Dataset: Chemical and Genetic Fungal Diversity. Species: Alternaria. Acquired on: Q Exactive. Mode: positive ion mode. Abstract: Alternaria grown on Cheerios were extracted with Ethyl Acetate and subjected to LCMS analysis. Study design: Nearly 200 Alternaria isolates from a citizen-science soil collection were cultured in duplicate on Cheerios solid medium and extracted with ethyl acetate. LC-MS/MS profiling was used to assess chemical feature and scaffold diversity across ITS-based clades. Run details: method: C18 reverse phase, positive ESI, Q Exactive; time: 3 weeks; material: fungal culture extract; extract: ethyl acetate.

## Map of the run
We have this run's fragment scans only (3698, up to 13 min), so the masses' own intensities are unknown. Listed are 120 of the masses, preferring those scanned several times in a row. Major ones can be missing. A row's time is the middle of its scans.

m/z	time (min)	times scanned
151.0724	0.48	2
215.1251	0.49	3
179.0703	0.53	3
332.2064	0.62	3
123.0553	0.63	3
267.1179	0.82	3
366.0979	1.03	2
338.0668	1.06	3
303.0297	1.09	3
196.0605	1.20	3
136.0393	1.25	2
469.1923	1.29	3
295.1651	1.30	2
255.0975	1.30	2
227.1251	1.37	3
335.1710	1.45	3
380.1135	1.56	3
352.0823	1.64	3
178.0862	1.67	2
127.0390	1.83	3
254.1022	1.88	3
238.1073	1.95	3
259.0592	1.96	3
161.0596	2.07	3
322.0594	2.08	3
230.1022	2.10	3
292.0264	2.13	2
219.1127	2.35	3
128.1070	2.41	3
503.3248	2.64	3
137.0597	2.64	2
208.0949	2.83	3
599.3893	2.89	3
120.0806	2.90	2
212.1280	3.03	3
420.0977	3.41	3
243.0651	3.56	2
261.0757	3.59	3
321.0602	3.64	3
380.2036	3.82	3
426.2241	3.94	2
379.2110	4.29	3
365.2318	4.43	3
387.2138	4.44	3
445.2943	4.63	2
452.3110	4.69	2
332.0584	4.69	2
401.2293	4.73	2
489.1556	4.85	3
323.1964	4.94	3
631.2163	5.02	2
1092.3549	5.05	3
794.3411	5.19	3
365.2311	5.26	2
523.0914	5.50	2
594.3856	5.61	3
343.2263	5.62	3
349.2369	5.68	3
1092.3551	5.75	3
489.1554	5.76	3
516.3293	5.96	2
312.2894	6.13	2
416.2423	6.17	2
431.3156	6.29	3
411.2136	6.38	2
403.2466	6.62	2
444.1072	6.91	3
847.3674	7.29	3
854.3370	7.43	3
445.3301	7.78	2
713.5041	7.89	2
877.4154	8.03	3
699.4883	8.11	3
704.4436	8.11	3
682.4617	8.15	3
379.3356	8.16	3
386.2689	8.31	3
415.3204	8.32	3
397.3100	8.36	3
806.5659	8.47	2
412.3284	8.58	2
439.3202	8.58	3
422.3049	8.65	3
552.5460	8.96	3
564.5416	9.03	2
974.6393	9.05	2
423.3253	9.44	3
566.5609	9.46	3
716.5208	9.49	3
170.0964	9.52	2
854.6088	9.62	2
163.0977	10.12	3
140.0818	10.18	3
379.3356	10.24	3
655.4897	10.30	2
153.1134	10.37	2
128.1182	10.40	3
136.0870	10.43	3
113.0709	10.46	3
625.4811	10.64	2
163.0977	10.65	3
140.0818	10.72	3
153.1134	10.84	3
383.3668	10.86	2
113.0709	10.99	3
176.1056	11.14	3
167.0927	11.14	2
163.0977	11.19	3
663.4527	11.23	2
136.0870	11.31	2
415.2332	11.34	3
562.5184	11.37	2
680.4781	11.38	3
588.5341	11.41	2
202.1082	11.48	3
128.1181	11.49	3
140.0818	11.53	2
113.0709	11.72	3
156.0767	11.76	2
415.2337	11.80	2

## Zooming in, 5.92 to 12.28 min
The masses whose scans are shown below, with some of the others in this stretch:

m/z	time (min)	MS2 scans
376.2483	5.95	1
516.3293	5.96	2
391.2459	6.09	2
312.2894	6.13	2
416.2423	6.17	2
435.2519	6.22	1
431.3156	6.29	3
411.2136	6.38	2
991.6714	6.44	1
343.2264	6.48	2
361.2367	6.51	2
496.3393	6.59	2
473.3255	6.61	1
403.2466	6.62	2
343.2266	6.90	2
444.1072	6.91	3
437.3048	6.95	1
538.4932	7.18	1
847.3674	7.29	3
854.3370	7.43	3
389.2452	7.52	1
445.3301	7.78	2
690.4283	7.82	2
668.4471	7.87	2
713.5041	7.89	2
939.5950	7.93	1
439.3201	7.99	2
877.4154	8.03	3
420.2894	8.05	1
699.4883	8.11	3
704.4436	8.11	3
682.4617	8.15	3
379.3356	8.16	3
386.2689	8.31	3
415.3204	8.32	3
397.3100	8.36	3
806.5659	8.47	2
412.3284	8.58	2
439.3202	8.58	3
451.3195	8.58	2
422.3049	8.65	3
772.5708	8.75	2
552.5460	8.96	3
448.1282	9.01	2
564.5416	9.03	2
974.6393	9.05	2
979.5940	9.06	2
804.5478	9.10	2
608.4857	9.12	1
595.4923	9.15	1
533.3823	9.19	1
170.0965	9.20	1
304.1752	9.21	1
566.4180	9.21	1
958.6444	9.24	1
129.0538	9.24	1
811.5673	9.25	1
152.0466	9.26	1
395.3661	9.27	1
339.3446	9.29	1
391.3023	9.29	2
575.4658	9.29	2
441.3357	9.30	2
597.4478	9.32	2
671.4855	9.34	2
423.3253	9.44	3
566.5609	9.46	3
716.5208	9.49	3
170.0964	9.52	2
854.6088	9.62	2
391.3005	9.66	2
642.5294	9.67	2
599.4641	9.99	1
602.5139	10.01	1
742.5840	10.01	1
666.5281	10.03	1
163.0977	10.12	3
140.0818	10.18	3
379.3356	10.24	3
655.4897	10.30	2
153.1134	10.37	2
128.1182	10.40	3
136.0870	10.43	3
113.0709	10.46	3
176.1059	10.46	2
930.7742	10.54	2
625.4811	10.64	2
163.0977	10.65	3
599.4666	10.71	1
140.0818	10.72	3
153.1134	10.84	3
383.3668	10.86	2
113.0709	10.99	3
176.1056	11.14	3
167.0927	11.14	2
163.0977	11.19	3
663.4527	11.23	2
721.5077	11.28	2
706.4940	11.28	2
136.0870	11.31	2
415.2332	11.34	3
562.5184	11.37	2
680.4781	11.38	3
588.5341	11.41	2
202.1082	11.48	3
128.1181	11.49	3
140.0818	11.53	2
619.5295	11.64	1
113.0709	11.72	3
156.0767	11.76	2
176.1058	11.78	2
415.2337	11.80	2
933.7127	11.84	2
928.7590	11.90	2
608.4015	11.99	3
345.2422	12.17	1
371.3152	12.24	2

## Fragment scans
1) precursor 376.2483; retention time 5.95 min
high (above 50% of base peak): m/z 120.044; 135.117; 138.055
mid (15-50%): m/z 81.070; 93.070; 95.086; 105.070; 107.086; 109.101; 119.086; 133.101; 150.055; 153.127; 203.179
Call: The ion is C22H34NO4+.
Fragment ions: 203.179: C15H23+ | 153.127: C10H17O+ | 150.055: C8H8NO2+ | 138.055: C7H8NO2+ | 135.117: C10H15+ | 133.101: C10H13+ | 120.044: C7H6NO+ | 119.086: C9H11+ | 109.101: C8H13+ | 107.086: C8H11+ | 105.070: C8H9+ | 95.086: C7H11+ | 93.070: C7H9+ | 81.070: C6H9+

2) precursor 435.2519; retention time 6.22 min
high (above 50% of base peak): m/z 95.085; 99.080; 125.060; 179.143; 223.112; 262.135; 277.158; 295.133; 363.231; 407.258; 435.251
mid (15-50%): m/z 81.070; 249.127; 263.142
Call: The ion is C28H35O4+.
Fragment ions: 435.251: C28H35O4+ (precursor) | 407.258: C27H35O3+ (CO lost) | 363.231: C25H31O2+ (C3H4O2 lost) | 295.133: C19H19O3+ | 277.158: C20H21O+ | 263.142: C19H19O+ | 262.135: C19H18O+• | 249.127: C18H17O+ | 223.112: C16H15O+ | 179.143: C12H19O+ | 125.060: C7H9O2+ | 99.080: C6H11O+ | 95.085: C7H11+ | 81.070: C6H9+

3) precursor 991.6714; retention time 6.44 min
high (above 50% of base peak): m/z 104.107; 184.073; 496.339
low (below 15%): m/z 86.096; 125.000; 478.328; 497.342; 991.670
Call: The ion is C48H101N2O14P2+. Likely class: Glycerophospholipids.
Fragment ions: 991.670: C48H101N2O14P2+ (precursor) | 496.339: C24H51NO7P+ | 478.328: C24H49NO6P+ | 184.073: C5H15NO4P+ | 125.000: C2H6O4P+ | 104.107: C5H14NO+ | 86.096: C5H12N+

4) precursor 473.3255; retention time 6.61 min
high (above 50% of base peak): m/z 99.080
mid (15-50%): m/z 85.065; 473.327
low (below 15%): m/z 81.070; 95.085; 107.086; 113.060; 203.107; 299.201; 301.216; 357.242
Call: The ion is C29H45O5+.
Fragment ions: 473.327: C29H45O5+ (precursor) | 357.242: C23H33O3+ | 301.216: C20H29O2+ | 299.201: C20H27O2+ | 203.107: C13H15O2+ | 113.060: C6H9O2+ | 107.086: C8H11+ | 99.080: C6H11O+ | 95.085: C7H11+ | 85.065: C5H9O+ | 81.070: C6H9+

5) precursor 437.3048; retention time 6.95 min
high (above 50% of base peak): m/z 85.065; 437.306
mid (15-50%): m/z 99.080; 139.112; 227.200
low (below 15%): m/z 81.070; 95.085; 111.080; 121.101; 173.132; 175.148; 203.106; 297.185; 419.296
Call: The ion is C29H41O3+.
Fragment ions: 437.306: C29H41O3+ (precursor) | 297.185: C20H25O2+ | 227.200: C14H27O2+ | 203.106: C13H15O2+ | 175.148: C13H19+ | 173.132: C13H17+ | 139.112: C9H15O+ | 121.101: C9H13+ | 111.080: C7H11O+ | 99.080: C6H11O+ | 95.085: C7H11+ | 85.065: C5H9O+ | 81.070: C6H9+

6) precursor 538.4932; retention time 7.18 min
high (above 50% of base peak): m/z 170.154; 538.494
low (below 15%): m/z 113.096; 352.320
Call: Likely formula C32H63N3O3 ([M+H]+, ion C32H64N3O3+).
Fragment ions: 538.494: C32H64N3O3+ (precursor) | 352.320: C22H42NO2+ | 170.154: C10H20NO+ | 113.096: C7H13O+

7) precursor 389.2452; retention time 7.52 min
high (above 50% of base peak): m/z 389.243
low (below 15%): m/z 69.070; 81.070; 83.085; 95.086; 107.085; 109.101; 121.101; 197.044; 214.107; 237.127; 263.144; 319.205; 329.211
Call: The ion is C25H34NaO2+. Another ion of the same compound would help confirm this.
Fragment ions: 389.243: C25H34NaO2+ (precursor) | 319.205: C23H27O+ | 263.144: C19H19O+ | 237.127: C17H17O+ | 121.101: C9H13+ | 109.101: C8H13+ | 107.085: C8H11+ | 95.086: C7H11+ | 83.085: C6H11+ | 81.070: C6H9+ | 69.070: C5H9+

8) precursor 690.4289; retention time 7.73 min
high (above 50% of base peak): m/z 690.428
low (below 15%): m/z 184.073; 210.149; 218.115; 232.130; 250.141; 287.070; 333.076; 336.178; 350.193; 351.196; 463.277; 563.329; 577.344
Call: [M+Na]+ of C35H61N3O9; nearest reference CCC(C)C1C(=O)OC(C(C)C)C(=O)N(C)C(C(C)C)C(=O)OC(C(C)C)C(=O)N(C)C(C(C)C)C(=O)OC(CC(C)C)C(=O)N1C, or a close isomer. The spectrum does not separate it from Enniatin A1 (CCC(C)C1C(=O)OC(C(C)C)C(=O)N(C)C(C(C)CC)C(=O)OC(C(C)C)C(=O)N(C)C(C(C)C)C(=O)OC(C(C)C)C(=O)N1C).
Fragment ions: 690.428: C35H61N3NaO9+ (precursor) | 577.344: C29H50N2NaO8+ | 563.329: C28H48N2NaO8+ | 463.277: C23H40N2NaO6+ | 350.193: C17H29NNaO5+ | 336.178: C16H27NNaO5+ | 250.141: C12H21NNaO3+ | 232.130: C12H19NNaO2+ | 218.115: C11H17NNaO2+ | 210.149: C12H20NO2+

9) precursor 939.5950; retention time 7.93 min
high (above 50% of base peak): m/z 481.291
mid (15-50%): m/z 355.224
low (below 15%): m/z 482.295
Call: Likely formula C28H42O5 ([2M+Na]+, ion C56H84NaO10+). Likely class: Prenol lipids. Another ion of the same compound would help confirm this.
Fragment ions: 481.291: C28H42NaO5+ | 355.224: C21H32NaO3+

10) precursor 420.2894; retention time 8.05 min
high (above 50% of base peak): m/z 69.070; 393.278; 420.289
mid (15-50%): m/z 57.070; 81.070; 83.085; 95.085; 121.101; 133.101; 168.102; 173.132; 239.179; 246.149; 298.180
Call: Tentative composition C28H38NO2+.
Fragment ions: 420.289: C28H38NO2+ (precursor) | 393.278: C27H37O2+ (HCN lost) | 298.180: C19H24NO2+ | 246.149: C15H20NO2+ | 239.179: C18H23+ | 173.132: C13H17+ | 168.102: C9H14NO2+ | 133.101: C10H13+ | 121.101: C9H13+ | 95.085: C7H11+ | 83.085: C6H11+ | 81.070: C6H9+ | 69.070: C5H9+ | 57.070: C4H9+

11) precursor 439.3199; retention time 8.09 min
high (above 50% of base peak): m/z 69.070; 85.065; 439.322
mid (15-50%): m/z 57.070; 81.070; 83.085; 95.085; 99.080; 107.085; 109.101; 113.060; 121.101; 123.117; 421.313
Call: Tentative composition C29H43O3+.
Fragment ions: 439.322: C29H43O3+ (precursor) | 123.117: C9H15+ | 121.101: C9H13+ | 113.060: C6H9O2+ | 109.101: C8H13+ | 107.085: C8H11+ | 99.080: C6H11O+ | 95.085: C7H11+ | 85.065: C5H9O+ | 83.085: C6H11+ | 81.070: C6H9+ | 69.070: C5H9+ | 57.070: C4H9+

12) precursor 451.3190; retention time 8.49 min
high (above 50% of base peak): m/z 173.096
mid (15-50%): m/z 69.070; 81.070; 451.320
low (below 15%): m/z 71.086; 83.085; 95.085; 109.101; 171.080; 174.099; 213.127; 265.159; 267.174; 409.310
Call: The ion is C30H43O3+.
Fragment ions: 451.320: C30H43O3+ (precursor) | 409.310: C28H41O2+ (C2H2O lost) | 267.174: C19H23O+ | 265.159: C19H21O+ | 213.127: C15H17O+ | 173.096: C12H13O+ | 171.080: C12H11O+ | 109.101: C8H13+ | 95.085: C7H11+ | 83.085: C6H11+ | 81.070: C6H9+ | 71.086: C5H11+ | 69.070: C5H9+

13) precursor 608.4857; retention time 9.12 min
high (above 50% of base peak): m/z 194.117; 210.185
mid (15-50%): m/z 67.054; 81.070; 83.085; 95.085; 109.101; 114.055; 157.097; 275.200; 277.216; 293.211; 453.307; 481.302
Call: By mass alone: 157.097 C7H13N2O2+, 114.055 C5H8NO2+, 109.101 C8H13+, 95.085 C7H11+, 83.085 C6H11+, 81.070 C6H9+, 67.054 C5H7+.

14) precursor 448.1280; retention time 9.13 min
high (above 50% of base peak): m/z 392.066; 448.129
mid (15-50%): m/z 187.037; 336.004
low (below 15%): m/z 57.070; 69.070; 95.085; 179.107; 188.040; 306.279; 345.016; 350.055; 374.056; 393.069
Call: Mass differences fit C4H8 to 392.066. Tentative formulas, best first: C18H28NO8P2+, score 0.65. Under C18H28NO8P2+: assigned product ions: 392.066 C14H20NO8P2+, 374.056 C14H18NO7P2+, 350.055 C12H18NO7P2+, 336.004 C10H12NO8P2+, 179.107 C11H15O2+, 95.085 C7H11+, 69.070 C5H9+, 57.070 C4H9+.

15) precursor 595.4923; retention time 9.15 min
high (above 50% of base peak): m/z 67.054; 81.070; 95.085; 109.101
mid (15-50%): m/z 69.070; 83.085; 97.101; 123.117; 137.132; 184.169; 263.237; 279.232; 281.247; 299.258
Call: Tentative composition C36H67O6+.
Fragment ions: 299.258: C18H35O3+ | 281.247: C18H33O2+ | 279.232: C18H31O2+ | 263.237: C18H31O+ | 137.132: C10H17+ | 123.117: C9H15+ | 109.101: C8H13+ | 97.101: C7H13+ | 95.085: C7H11+ | 83.085: C6H11+ | 81.070: C6H9+ | 69.070: C5H9+ | 67.054: C5H7+

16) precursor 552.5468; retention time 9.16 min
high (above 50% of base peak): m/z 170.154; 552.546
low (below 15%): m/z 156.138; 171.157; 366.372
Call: Likely formula C34H69N3O2 ([M+H]+, ion C34H70N3O2+).
Possible structures for C34H69N3O2 [M+H]+ (probability): CCCCCCCCCCCCCCCCCCCC(=O)NCCCCNCCCNC(=O)CCCCCC (in silico): 0.12 | none of these: 0.88
Fragment ions: 552.546: C34H70N3O2+ (precursor) | 366.372: C24H48NO+ | 170.154: C10H20NO+ | 156.138: C9H18NO+

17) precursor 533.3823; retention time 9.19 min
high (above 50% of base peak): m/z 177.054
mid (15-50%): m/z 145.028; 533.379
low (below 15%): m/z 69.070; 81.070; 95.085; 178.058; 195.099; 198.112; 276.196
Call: Tentative composition C32H53O6+. A better scan would help confirm this.
Fragment ions: 533.379: C32H53O6+ (precursor) | 177.054: C10H9O3+ | 145.028: C9H5O2+ | 95.085: C7H11+ | 81.070: C6H9+ | 69.070: C5H9+

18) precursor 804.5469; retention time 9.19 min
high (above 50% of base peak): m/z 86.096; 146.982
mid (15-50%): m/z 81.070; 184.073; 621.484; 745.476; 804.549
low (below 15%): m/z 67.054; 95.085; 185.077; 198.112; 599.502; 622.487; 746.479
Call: A weak lead: PC 36:4, C44H80NO8P, [M+Na]+.
Fragment ions: 804.549: C44H80NNaO8P+ (precursor) | 745.476: C41H71NaO8P+ (C3H9N lost) | 198.112: C10H16NO3+ | 146.982: C2H5NaO4P+ | 95.085: C7H11+ | 86.096: C5H12N+ | 81.070: C6H9+ | 67.054: C5H7+

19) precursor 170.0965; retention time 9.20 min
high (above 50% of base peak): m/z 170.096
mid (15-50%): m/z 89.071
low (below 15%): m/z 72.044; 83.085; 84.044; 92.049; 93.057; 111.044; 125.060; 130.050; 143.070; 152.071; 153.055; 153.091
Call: The ion is C12H12N+.

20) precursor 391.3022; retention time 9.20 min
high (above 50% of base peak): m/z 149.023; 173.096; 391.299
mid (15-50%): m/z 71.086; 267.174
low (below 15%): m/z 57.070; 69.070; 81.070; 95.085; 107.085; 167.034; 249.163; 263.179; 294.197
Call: By mass alone: 107.085 C8H11+, 95.085 C7H11+, 81.070 C6H9+, 71.086 C5H11+, 69.070 C5H9+, 57.070 C4H9+.

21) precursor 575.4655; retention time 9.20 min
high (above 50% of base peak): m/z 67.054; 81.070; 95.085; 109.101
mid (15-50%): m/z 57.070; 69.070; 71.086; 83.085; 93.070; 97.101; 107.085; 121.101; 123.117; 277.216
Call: Tentative composition C36H63O5+.
Fragment ions: 277.216: C18H29O2+ | 123.117: C9H15+ | 121.101: C9H13+ | 109.101: C8H13+ | 107.085: C8H11+ | 97.101: C7H13+ | 95.085: C7H11+ | 93.070: C7H9+ | 83.085: C6H11+ | 81.070: C6H9+ | 71.086: C5H11+ | 69.070: C5H9+ | 67.054: C5H7+ | 57.070: C4H9+

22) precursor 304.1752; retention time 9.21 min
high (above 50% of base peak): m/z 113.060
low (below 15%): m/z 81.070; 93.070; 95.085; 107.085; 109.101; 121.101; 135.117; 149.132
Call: Tentatively C=C(C)C(=O)OCCOCCOCCOC(=O)C(=C)C (C14H22O6, [M+NH4]+).
Possible structures for C14H22O6 [M+NH4]+ (probability): C=C(C)C(=O)OCCOCCOCCOC(=O)C(=C)C: 0.68 | none of these: 0.32
Fragment ions: 149.132: C11H17+ | 135.117: C10H15+ | 121.101: C9H13+ | 113.060: C6H9O2+ | 109.101: C8H13+ | 107.085: C8H11+ | 95.085: C7H11+ | 93.070: C7H9+ | 81.070: C6H9+

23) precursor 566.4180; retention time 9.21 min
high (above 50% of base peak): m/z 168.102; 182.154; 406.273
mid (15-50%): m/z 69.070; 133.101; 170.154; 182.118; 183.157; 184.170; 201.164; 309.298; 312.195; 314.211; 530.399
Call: By mass alone: 170.154 C10H20NO+, 133.101 C10H13+, 69.070 C5H9+. Tentative formulas, best first: C36H56NO4+, score 0.18.

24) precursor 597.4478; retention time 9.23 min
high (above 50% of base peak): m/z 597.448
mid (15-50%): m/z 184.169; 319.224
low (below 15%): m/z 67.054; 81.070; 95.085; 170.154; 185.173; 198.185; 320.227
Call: Tentative composition C36H62NaO5+.
Possible structures for C36H62O5 [M+Na]+ (probability): CCC=CCC=CCC(O)CCCCCCCCC(=O)OC(CC=CCC=CCC)CCCCCCCCC(=O)O: 0.09 | CCCCCC1OC1CC=CCCCCCCCC(=O)OC(=O)CCCCCCCC=CCC1OC1CCCCC (in silico): 0.07 | CCC=CCCC(O)CC=CCCCCCCCC(=O)OC(CC=CCCCCCCCC(=O)O)CCC=CCC: 0.03 | none of these: 0.81
Fragment ions: 597.448: C36H62NaO5+ (precursor) | 319.224: C18H32NaO3+ | 95.085: C7H11+ | 81.070: C6H9+ | 67.054: C5H7+

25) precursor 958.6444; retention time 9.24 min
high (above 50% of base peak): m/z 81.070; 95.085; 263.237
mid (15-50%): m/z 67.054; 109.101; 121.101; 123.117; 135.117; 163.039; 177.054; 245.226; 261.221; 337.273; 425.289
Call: By mass alone: 135.117 C10H15+, 123.117 C9H15+, 121.101 C9H13+, 109.101 C8H13+, 95.085 C7H11+, 81.070 C6H9+, 67.054 C5H7+.

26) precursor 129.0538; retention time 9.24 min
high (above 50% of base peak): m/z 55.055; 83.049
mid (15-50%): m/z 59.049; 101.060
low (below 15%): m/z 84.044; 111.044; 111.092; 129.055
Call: Likely formula C6H8O3 ([M+H]+, ion C6H9O3+).
Possible structures for C6H8O3 [M+H]+ (probability): Oxepane-2,7-dione, O=C1CCCCC(=O)O1: 0.14 | none of these: 0.86
Fragment ions: 129.055: C6H9O3+ (precursor) | 111.044: C6H7O2+ (H2O lost) | 101.060: C5H9O2+ (CO lost) | 83.049: C5H7O+ (CH2O2 lost) | 59.049: C3H7O+ (C3H2O2 lost) | 55.055: C4H7+ (C2H2O3 lost)

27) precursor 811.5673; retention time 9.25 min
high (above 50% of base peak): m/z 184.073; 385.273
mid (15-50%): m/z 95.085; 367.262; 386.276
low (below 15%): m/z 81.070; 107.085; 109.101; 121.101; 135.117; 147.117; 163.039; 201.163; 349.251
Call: By mass alone: 147.117 C11H15+, 135.117 C10H15+, 121.101 C9H13+, 109.101 C8H13+, 107.085 C8H11+, 95.085 C7H11+, 81.070 C6H9+.

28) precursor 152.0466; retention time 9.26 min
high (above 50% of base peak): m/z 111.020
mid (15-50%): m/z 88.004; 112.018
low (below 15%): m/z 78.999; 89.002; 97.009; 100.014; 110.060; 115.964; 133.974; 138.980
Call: Tentative composition C6H11KNO+. Another ion of the same compound would help confirm this.
Fragment ions: 111.020: C4H8KO+ (C2H3N lost)

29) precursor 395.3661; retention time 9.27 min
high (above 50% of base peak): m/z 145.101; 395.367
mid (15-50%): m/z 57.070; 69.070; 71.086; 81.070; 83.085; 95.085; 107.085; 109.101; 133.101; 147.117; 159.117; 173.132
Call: Likely formula C29H50O2 ([M+H-2H2O]+, ion C29H47+). Likely class: Steroids and steroid derivatives.
Fragment ions: 395.367: C29H47+ (precursor) | 173.132: C13H17+ | 159.117: C12H15+ | 147.117: C11H15+ | 145.101: C11H13+ | 133.101: C10H13+ | 109.101: C8H13+ | 107.085: C8H11+ | 95.085: C7H11+ | 83.085: C6H11+ | 81.070: C6H9+ | 71.086: C5H11+ | 69.070: C5H9+ | 57.070: C4H9+

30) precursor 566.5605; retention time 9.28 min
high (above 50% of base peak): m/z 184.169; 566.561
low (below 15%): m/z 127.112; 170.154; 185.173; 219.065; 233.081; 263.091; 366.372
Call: Likely formula C35H71N3O2 ([M+H]+, ion C35H72N3O2+).
Possible structures for C35H71N3O2 [M+H]+ (probability): CCCCCCCCCCCCCCCCCCCC(=O)NCCCCNCCCNC(=O)CCCCCCC (in silico): 0.14 | none of these: 0.86
Fragment ions: 566.561: C35H72N3O2+ (precursor) | 366.372: C24H48NO+ | 184.169: C11H22NO+ | 170.154: C10H20NO+ | 127.112: C8H15O+

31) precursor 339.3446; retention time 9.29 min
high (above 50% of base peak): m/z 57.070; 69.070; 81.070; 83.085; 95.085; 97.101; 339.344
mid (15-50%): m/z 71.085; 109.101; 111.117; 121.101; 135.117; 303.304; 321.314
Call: Likely formula C22H43NO ([M+H]+, ion C22H44NO+). What was isolated is the M+1 isotope of that ion.

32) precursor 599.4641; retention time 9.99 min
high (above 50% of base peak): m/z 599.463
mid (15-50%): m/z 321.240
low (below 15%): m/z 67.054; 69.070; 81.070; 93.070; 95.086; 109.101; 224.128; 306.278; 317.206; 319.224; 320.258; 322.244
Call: Tentative composition C36H64NaO5+.
Fragment ions: 599.463: C36H64NaO5+ (precursor) | 321.240: C18H34NaO3+ | 319.224: C18H32NaO3+ | 109.101: C8H13+ | 95.086: C7H11+ | 93.070: C7H9+ | 81.070: C6H9+ | 69.070: C5H9+ | 67.054: C5H7+

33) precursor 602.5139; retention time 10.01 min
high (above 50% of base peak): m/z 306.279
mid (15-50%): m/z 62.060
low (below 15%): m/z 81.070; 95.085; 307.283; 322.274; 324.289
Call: Tentative composition C38H68NO4+.
Fragment ions: 324.289: C20H38NO2+ | 322.274: C20H36NO2+ | 306.279: C20H36NO+ | 95.085: C7H11+ | 81.070: C6H9+ | 62.060: C2H8NO+

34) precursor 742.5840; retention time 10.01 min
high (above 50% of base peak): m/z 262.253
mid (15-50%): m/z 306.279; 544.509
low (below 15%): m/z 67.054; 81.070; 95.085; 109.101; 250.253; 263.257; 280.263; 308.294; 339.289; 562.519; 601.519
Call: Probably HexCer 36:2;O3, C42H79NO9, as [M+H]+. A better scan would help confirm this.
Fragment ions: 601.519: C39H69O4+ | 562.519: C36H68NO3+ | 544.509: C36H66NO2+ | 339.289: C21H39O3+ | 308.294: C20H38NO+ | 306.279: C20H36NO+ | 280.263: C18H34NO+ | 262.253: C18H32N+ | 250.253: C17H32N+ | 109.101: C8H13+ | 95.085: C7H11+ | 81.070: C6H9+ | 67.054: C5H7+

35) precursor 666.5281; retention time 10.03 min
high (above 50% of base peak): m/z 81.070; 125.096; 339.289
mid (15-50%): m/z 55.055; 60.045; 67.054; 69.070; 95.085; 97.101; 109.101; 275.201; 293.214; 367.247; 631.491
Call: The ion is C39H72NO7+.
Fragment ions: 631.491: C39H67O6+ (H2O + NH3 lost) | 367.247: C21H35O5+ | 339.289: C21H39O3+ | 293.214: C21H27N+• | 275.201: C18H27O2+ | 125.096: C8H13O+ | 109.101: C8H13+ | 97.101: C7H13+ | 95.085: C7H11+ | 81.070: C6H9+ | 69.070: C5H9+ | 67.054: C5H7+ | 55.055: C4H7+

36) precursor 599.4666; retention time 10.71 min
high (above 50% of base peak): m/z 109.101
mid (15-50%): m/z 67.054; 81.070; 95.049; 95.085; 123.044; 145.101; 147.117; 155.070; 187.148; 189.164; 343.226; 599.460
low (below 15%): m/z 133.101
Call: Tentative composition C38H63O5+.
Fragment ions: 599.460: C38H63O5+ (precursor) | 343.226: C22H31O3+ | 189.164: C14H21+ | 187.148: C14H19+ | 155.070: C8H11O3+ | 147.117: C11H15+ | 145.101: C11H13+ | 133.101: C10H13+ | 123.044: C7H7O2+ | 109.101: C8H13+ | 95.085: C7H11+ | 95.049: C6H7O+ | 81.070: C6H9+ | 67.054: C5H7+

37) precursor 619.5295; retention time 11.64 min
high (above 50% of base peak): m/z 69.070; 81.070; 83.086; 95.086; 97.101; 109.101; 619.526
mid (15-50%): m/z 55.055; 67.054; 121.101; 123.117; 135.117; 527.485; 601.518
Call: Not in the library, but it fragments like DG 36:2 offset by -2.0157 = -H2. That gives C39H70O5 ([M+H]+). Most simply two fewer hydrogens (one more ring or double bond), position undetermined. Treat the relationship as a lead only.
Fragment ions: 619.526: C39H71O5+ (precursor) | 135.117: C10H15+ | 123.117: C9H15+ | 121.101: C9H13+ | 109.101: C8H13+ | 97.101: C7H13+ | 95.086: C7H11+ | 83.086: C6H11+ | 81.070: C6H9+ | 69.070: C5H9+ | 67.054: C5H7+ | 55.055: C4H7+

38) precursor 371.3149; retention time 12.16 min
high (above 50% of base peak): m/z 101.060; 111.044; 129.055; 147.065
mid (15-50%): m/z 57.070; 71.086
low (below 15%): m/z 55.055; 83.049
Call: Neutral formula C22H42O4 ([M+H]+); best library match Di(2-ethylhexyl) adipate, SMILES CCCCC(CC)COC(=O)CCCCC(=O)OCC(CC)CCCC.
Fragment ions: 147.065: C6H11O4+ | 129.055: C6H9O3+ | 111.044: C6H7O2+ | 101.060: C5H9O2+ | 83.049: C5H7O+ | 71.086: C5H11+ | 57.070: C4H9+ | 55.055: C4H7+

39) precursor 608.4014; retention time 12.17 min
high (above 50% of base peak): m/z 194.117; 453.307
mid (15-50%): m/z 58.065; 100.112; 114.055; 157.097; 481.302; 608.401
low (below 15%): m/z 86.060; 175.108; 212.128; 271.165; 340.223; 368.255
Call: Likely formula C31H53N5O7 ([M+H]+, ion C31H54N5O7+). Likely class: Peptidomimetics.
Possible structures for C31H53N5O7 [M+H]+ (probability): CCC(C)C1NC(=O)C2CCCN2C(=O)C(C(C)CC)OC(=O)CCNC(=O)C(C)N(C)C(=O)C(C(C)CC)N(C)C1=O: 0.07 | CCC(C)C1N=C(O)C2CCCN2C(=O)C(CC(C)C)OC(=O)CCN=C(O)C(C)N(C)C(=O)C(C(C)CC)N(C)C1=O: 0.06 | none of these: 0.87
Fragment ions: 608.401: C31H54N5O7+ (precursor) | 481.302: C24H41N4O6+ | 453.307: C23H41N4O5+ | 368.255: C19H34N3O4+ | 340.223: C17H30N3O4+ | 271.165: C13H23N2O4+ | 212.128: C11H18NO3+ | 194.117: C11H16NO2+ | 175.108: C7H15N2O3+ | 157.097: C7H13N2O2+ | 114.055: C5H8NO2+ | 100.112: C6H14N+ | 86.060: C4H8NO+ | 58.065: C3H8N+

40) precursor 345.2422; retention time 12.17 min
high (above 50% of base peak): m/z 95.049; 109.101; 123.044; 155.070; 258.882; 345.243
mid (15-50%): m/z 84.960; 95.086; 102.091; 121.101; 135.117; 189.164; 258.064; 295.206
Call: The ion is C22H33O3+.
Fragment ions: 345.243: C22H33O3+ (precursor) | 295.206: C21H27O+ | 189.164: C14H21+ | 155.070: C8H11O3+ | 135.117: C10H15+ | 123.044: C7H7O2+ | 121.101: C9H13+ | 109.101: C8H13+ | 95.086: C7H11+ | 95.049: C6H7O+

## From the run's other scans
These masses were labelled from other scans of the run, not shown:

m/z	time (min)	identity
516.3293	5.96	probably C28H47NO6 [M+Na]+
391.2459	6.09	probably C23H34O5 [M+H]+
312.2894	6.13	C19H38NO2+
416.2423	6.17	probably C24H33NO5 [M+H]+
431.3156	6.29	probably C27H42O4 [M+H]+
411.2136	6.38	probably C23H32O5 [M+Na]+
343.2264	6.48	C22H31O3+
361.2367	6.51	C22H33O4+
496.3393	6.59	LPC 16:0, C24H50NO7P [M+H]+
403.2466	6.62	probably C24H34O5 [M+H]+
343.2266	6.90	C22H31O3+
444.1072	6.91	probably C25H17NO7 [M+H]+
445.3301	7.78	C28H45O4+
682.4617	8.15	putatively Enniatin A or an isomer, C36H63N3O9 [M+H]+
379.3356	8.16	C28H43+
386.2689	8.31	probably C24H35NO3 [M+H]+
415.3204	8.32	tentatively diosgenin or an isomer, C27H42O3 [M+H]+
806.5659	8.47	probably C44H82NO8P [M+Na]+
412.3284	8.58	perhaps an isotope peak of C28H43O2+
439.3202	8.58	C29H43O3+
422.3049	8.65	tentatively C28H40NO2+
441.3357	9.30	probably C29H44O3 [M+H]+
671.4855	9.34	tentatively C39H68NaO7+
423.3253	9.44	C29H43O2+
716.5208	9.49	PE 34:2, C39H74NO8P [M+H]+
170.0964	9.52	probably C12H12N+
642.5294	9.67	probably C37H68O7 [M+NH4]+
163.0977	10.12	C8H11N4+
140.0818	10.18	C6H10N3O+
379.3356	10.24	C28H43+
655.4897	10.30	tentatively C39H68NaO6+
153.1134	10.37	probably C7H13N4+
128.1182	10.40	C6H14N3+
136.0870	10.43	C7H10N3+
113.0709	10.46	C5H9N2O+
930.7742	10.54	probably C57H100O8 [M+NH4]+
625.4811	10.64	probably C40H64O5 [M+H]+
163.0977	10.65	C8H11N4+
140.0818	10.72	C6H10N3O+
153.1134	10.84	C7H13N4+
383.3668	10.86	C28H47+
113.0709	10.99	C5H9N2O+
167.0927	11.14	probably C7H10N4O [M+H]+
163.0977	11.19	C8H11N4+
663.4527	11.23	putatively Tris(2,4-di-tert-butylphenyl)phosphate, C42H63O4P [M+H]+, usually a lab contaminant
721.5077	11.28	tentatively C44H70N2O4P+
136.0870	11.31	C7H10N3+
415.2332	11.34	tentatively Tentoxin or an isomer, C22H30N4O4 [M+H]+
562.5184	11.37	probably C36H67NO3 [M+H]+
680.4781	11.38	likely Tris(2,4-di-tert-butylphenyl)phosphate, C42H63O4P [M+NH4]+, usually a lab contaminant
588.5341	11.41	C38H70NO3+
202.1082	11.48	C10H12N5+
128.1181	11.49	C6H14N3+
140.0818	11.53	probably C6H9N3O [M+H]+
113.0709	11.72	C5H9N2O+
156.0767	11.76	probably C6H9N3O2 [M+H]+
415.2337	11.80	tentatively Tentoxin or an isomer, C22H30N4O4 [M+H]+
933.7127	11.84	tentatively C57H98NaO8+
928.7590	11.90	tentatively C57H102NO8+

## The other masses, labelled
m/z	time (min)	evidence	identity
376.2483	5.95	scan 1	C22H34NO4+
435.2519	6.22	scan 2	C28H35O4+
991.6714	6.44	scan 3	C48H101N2O14P2+
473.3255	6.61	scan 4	C29H45O5+
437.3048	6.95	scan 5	C29H41O3+
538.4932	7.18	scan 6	probably C32H63N3O3 [M+H]+
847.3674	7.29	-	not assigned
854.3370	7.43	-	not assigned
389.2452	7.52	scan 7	probably C25H34NaO2+
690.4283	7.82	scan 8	tentatively CCC(C)C1C(=O)OC(C(C)C)C(=O)N(C)C(C(C)C)C(=O)OC(C(C)C)C(=O)N(C)C(C(C)C)C(=O)OC(CC(C)C)C(=O)N1C or an isomer, C35H61N3O9 [M+Na]+
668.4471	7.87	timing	probably [M+H]+ of the molecule that gives 690.4283 (C35H61N3O9)
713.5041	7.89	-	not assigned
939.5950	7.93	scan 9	probably C28H42O5 [2M+Na]+
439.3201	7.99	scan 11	tentatively C29H43O3+
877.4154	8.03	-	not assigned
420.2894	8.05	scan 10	tentatively C28H38NO2+
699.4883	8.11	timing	probably [M+NH4]+ of the molecule that gives 682.4617 (putatively Enniatin A or an isomer)
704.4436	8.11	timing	probably [M+Na]+ of the molecule that gives 682.4617 (putatively Enniatin A or an isomer)
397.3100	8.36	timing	probably [M+H-H2O]+ of the molecule that gives 415.3204 (tentatively diosgenin or an isomer)
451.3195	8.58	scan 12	C30H43O3+
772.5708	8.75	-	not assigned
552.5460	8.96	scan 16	probably C34H69N3O2 [M+H]+
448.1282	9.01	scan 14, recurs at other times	not assigned (perhaps background, or a peak's tail)
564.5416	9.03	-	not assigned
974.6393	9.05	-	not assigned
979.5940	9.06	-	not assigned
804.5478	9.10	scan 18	tentatively PC 36:4, C44H80NO8P [M+Na]+
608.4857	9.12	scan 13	not assigned
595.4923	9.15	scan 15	tentatively C36H67O6+
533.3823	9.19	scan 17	tentatively C32H53O6+
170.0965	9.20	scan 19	probably C12H12N+
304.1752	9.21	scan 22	tentatively C=C(C)C(=O)OCCOCCOCCOC(=O)C(=C)C, C14H22O6 [M+NH4]+, usually a lab contaminant
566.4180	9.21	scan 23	not assigned
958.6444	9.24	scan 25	not assigned
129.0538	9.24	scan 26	probably C6H8O3 [M+H]+
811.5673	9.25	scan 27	not assigned
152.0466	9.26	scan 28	tentatively C6H11KNO+
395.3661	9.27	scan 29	probably C29H50O2 [M+H-2H2O]+
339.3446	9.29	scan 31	perhaps an isotope peak of C22H44NO+
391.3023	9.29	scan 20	not assigned
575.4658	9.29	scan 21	tentatively C36H63O5+
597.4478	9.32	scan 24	tentatively C36H62NaO5+
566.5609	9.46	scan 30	probably C35H71N3O2 [M+H]+
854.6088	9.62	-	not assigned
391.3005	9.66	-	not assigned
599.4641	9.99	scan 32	tentatively C36H64NaO5+
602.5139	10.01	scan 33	tentatively C38H68NO4+
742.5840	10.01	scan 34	likely HexCer 36:2;O3, C42H79NO9 [M+H]+
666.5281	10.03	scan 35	C39H72NO7+
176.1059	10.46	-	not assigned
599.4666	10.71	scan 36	tentatively C38H63O5+
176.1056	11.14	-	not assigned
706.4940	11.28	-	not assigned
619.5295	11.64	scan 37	probably C39H70O5 [M+H]+
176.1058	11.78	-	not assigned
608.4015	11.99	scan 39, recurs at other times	probably C31H53N5O7 [M+H]+ (perhaps background, or a peak's tail)
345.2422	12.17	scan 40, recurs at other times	C22H33O3+ (perhaps background, or a peak's tail)
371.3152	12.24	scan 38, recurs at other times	putatively Di(2-ethylhexyl) adipate, C22H42O4 [M+H]+, usually a lab contaminant (perhaps background, or a peak's tail)

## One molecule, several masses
- At 7.82 min, 2 masses probably come from one molecule, tentatively CCC(C)C1C(=O)OC(C(C)C)C(=O)N(C)C(C(C)C)C(=O)OC(C(C)C)C(=O)N(C)C(C(C)C)C(=O)OC(CC(C)C)C(=O)N1C or an isomer (C35H61N3O9): 690.4283 [M+Na]+ and 668.4471 [M+H]+.
- At 8.15 min, 3 masses probably come from one molecule, putatively Enniatin A or an isomer (C36H63N3O9): 682.4617 [M+H]+, 704.4436 [M+Na]+ and 699.4883 [M+NH4]+.
- At 8.32 min, 2 masses probably come from one molecule, tentatively diosgenin or an isomer (C27H42O3): 415.3204 [M+H]+ and 397.3100 [M+H-H2O]+.